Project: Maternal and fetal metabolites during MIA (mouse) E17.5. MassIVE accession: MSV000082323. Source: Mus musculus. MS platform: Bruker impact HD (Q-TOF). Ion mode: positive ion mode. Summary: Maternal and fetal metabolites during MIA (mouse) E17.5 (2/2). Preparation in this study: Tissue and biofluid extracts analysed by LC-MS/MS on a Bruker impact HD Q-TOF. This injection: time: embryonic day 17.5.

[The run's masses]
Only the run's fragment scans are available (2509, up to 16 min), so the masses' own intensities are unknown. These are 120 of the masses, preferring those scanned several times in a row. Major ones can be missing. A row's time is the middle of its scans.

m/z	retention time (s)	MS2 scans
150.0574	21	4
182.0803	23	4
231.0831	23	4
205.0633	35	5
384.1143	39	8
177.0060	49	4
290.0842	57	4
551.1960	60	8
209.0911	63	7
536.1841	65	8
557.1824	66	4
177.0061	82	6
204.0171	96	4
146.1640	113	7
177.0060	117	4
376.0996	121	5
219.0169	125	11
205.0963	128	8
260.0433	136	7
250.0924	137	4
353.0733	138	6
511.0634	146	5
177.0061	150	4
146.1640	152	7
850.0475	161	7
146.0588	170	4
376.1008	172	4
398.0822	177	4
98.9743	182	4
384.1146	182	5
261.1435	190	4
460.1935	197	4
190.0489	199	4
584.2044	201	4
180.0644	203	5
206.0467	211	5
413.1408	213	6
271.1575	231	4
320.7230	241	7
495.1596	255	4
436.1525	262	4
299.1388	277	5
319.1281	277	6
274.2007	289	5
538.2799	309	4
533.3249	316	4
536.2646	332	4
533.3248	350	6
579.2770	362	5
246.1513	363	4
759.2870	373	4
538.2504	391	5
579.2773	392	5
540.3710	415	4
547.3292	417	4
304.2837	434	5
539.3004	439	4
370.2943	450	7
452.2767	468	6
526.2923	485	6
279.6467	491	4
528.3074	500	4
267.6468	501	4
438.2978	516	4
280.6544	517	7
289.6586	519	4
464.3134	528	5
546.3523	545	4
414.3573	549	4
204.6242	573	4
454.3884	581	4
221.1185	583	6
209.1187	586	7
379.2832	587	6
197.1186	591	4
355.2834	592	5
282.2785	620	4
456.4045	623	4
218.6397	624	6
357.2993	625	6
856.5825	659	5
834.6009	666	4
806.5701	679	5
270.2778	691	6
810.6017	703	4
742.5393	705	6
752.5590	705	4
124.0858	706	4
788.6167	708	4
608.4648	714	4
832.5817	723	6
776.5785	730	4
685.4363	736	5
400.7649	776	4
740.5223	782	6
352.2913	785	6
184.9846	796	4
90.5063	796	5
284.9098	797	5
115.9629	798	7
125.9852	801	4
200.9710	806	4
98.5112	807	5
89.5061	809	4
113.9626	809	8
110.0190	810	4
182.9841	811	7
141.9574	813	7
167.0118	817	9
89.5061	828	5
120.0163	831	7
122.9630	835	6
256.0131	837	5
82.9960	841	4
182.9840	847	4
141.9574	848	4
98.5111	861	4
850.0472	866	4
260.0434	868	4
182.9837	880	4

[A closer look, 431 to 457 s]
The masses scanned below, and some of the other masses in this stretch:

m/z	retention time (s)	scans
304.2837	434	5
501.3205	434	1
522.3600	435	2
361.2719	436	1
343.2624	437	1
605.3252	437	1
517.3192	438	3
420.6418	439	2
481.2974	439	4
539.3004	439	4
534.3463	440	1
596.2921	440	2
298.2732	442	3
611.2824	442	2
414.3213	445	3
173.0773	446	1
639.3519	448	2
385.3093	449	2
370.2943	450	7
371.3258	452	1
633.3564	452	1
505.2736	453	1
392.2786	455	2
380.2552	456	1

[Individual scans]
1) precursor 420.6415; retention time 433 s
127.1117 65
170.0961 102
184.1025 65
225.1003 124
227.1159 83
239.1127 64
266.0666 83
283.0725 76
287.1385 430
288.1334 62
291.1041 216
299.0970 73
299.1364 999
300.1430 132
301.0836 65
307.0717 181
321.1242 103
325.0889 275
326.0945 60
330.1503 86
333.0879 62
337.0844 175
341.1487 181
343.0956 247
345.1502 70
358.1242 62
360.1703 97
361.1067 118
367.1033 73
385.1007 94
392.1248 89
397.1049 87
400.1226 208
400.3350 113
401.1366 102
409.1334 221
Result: Low-mass fragments fit 170.0961 C12H12N+, 127.1117 C8H15O+.

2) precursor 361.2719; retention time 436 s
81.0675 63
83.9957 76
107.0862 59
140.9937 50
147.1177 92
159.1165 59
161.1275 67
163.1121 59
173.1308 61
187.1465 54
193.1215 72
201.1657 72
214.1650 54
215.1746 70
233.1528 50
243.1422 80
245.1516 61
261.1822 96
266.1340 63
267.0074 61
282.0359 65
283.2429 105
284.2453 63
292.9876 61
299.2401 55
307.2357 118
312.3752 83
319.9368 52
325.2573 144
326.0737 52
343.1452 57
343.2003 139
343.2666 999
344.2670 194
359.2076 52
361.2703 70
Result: Low-mass fragments fit 173.1308 C13H17+, 159.1165 C12H15+.

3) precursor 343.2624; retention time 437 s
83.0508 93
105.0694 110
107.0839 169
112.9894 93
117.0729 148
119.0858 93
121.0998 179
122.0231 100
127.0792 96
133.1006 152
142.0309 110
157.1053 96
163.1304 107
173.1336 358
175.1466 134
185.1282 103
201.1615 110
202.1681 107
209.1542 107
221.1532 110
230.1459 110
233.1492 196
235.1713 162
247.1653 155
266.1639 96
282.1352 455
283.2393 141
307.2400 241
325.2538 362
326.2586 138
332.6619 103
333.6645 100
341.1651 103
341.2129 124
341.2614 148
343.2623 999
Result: Neutral losses: 2 H2O to 307.2400, C2H4O2 to 283.2393. Assigned product ions: 307.2400 C23H31+, 121.0998 C9H13+. Best ion formula, uncertain: C23H35O2+.

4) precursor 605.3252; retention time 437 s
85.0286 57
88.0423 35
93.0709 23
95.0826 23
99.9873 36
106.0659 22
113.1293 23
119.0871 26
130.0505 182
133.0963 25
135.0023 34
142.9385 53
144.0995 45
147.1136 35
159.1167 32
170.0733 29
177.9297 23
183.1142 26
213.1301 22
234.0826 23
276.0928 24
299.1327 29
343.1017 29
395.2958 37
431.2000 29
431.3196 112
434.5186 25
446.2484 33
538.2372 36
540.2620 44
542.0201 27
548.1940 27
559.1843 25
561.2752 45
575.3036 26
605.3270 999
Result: Low-mass fragments fit 159.1167 C12H15+, 133.0963 C5H13N2O2+, 85.0286 C4H5O2+.

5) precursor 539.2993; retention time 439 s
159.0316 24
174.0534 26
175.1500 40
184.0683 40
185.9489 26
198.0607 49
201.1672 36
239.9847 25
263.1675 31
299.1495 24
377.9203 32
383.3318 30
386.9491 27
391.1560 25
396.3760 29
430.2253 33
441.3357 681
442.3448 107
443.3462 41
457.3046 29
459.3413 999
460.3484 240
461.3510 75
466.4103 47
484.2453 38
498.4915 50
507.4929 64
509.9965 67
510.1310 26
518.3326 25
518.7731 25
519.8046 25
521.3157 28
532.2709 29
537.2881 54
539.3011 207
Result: Neutral losses: SO3 to 459.3413. Composition C27H48NaO7S+; not identified further. This scan alone may not settle the call.

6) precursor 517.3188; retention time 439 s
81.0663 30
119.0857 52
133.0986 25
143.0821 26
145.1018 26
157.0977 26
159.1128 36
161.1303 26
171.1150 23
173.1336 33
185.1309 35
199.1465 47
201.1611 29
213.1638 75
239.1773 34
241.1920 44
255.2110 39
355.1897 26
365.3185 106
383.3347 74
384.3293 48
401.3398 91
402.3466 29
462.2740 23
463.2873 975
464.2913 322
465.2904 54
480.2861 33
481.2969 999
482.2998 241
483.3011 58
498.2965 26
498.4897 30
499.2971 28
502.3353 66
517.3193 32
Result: Ion C27H49O7S+, likely [M+H]+ of C27H48O7S; structure open.
Chance of each structure for C27H48O7S [M+H]+: CC(CCCC(C)C1CCC2C3C(O)CC4CC(O)CCC4(C)C3CC(O)C12C)COS(=O)(=O)O (in silico), p=11%; not listed, p=89%

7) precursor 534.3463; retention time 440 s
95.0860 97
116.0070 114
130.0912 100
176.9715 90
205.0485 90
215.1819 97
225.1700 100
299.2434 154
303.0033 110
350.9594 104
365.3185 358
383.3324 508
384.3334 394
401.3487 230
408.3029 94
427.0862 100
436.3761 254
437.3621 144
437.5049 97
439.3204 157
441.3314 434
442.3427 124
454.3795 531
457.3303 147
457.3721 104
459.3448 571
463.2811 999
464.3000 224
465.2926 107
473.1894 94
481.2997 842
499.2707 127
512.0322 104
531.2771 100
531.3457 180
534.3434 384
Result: Elutes with scan 6, and the two masses fit one molecule, C27H48O7S, as [M+H]+ there and [M+NH4]+ here. The ion is then C27H52NO7S+.

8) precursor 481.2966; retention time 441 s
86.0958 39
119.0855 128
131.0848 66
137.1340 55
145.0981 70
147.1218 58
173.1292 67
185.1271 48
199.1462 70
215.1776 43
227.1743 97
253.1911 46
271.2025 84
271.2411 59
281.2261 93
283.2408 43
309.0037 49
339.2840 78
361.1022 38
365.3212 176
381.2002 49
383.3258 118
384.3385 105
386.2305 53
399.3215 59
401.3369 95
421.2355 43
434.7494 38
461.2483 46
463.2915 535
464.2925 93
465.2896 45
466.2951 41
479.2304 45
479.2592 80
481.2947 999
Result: Appears at about the same time as scan 6, and the two masses fit one molecule, C27H48O7S, as [M+H]+ there and [M+H-2H2O]+ here. Without that clue: Neutral losses: SO3 to 401.3369. Low-mass fragments fit 131.0848 C10H11+, 119.0855 C9H11+, 86.0958 C5H12N+.

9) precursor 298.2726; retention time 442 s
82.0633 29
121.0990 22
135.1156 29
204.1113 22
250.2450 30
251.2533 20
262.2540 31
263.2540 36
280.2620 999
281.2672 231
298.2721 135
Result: Neutral losses: H2O to 280.2620. Best ion formula, uncertain: C18H36NO2+. This scan alone may not settle the call.

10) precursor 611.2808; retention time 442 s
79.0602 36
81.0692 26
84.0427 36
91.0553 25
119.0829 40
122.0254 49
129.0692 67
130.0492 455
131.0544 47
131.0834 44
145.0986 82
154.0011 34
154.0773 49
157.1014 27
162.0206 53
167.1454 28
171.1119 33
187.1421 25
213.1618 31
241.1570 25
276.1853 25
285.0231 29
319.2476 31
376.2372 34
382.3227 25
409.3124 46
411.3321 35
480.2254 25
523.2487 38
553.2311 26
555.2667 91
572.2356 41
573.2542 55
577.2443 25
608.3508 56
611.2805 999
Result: Low-mass fragments fit 130.0492 C5H8NO3+, 129.0692 C10H9+, 81.0692 C6H9+.

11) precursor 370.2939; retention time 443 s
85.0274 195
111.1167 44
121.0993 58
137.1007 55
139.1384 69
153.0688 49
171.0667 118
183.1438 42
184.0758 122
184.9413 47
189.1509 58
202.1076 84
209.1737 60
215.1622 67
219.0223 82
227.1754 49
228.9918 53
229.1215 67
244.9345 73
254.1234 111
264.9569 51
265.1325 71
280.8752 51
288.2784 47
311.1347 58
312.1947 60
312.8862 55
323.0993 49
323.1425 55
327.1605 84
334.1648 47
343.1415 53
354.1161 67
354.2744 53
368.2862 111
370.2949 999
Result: Low-mass fragments fit 111.1167 C8H15+, 85.0274 C4H5O2+.

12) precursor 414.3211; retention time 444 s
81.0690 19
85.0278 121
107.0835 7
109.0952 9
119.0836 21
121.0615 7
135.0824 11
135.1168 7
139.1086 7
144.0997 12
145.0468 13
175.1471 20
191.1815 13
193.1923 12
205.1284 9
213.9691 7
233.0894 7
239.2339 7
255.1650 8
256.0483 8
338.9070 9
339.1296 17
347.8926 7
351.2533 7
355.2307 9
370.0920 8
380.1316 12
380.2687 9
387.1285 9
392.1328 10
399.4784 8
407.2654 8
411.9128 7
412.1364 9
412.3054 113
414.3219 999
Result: acylcarnitine; CAR 16:1;O; C23H43NO5; [M+H]+. Only the carbons, unsaturation and extra oxygens of the chain are known.

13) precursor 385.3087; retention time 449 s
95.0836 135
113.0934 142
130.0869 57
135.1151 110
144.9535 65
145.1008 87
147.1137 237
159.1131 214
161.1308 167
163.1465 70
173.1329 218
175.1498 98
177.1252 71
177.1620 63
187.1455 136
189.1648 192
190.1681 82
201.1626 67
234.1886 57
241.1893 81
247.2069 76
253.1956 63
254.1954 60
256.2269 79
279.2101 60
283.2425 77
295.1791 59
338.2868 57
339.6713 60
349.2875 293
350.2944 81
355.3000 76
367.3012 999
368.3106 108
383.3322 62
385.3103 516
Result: Neutral losses: 2 H2O to 349.2875. Best ion formula, uncertain: C26H41O2+.

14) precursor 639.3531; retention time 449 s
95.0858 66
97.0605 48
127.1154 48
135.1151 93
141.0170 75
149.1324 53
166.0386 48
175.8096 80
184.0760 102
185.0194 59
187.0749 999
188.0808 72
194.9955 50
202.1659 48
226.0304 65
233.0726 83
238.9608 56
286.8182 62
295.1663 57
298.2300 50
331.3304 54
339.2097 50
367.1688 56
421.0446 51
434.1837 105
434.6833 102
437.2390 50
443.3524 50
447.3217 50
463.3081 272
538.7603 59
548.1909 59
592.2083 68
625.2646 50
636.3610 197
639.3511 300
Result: Low-mass fragments fit 149.1324 C11H17+, 95.0858 C7H11+.

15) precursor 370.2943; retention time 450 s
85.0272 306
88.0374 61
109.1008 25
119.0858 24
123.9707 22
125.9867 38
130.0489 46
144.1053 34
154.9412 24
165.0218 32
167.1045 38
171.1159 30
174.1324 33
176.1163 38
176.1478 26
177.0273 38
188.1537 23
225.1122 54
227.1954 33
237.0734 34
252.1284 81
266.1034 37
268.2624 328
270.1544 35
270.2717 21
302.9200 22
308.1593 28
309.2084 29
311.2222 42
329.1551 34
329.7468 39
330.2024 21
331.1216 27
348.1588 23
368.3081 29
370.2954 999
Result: Best ion formula, uncertain: C21H40NO4+.

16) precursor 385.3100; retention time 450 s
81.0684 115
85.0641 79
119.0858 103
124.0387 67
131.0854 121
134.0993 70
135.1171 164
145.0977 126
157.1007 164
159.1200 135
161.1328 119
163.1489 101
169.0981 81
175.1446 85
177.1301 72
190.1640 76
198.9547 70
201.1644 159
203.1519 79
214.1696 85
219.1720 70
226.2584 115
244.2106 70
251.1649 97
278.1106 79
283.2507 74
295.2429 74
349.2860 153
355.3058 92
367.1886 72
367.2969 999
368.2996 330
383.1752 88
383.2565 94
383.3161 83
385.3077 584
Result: Neutral losses: H2O to 367.2969. Best ion formula, uncertain: C26H41O2+.

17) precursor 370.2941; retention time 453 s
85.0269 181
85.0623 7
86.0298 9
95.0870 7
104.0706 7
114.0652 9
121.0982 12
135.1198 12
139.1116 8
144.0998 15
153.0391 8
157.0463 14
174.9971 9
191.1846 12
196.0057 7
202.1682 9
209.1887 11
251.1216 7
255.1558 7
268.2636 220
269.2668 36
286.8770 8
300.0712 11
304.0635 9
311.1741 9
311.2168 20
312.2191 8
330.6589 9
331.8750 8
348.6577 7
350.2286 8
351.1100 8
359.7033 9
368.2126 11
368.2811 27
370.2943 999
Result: Composition C21H40NO4+; not identified further. This scan alone may not settle the call.

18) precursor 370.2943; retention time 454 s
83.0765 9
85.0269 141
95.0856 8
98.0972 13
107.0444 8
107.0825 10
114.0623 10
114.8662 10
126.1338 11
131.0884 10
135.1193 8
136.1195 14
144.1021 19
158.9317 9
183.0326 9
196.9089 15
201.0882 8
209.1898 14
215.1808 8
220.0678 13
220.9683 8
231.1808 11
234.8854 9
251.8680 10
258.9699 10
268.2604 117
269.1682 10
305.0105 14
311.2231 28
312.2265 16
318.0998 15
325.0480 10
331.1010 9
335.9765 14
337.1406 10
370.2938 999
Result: Best ion formula, uncertain: C21H40NO4+.

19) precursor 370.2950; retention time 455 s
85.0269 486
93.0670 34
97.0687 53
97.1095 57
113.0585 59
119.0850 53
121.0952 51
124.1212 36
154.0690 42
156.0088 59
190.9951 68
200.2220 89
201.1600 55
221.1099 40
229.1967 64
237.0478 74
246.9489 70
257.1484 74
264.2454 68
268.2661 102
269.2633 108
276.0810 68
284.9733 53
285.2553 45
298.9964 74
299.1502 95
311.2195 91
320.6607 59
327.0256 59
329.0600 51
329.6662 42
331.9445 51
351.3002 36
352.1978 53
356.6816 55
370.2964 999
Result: Neutral losses: C3H9N to 311.2195. Low-mass fragments fit 119.0850 C9H11+.

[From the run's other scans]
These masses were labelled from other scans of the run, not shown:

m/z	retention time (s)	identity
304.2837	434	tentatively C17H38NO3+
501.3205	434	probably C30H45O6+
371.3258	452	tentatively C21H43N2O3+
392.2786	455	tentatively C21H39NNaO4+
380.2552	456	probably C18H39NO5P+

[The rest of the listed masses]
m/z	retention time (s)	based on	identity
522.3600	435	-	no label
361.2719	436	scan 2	no label
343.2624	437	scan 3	tentatively C23H35O2+
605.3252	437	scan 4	no label
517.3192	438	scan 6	probably C27H48O7S [M+H]+
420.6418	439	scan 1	no label
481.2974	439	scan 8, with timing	probably [M+H-2H2O]+ of the molecule that gives 517.3192 (C27H48O7S)
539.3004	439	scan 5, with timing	probably [M+Na]+ of the molecule that gives 517.3192 (C27H48O7S)
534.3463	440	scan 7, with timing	probably [M+NH4]+ of the molecule that gives 517.3192 (C27H48O7S)
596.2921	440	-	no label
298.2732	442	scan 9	tentatively C18H36NO2+
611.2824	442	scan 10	no label
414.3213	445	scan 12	CAR 16:1;O, C23H43NO5 [M+H]+
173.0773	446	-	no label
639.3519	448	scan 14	no label
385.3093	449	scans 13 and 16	tentatively C26H41O2+
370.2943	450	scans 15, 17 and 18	tentatively C21H40NO4+
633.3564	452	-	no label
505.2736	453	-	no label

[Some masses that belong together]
- At 438 s, 4 masses probably come from one molecule, C27H48O7S: 517.3192 [M+H]+, 539.3004 [M+Na]+, 534.3463 [M+NH4]+ and 481.2974 [M+H-2H2O]+.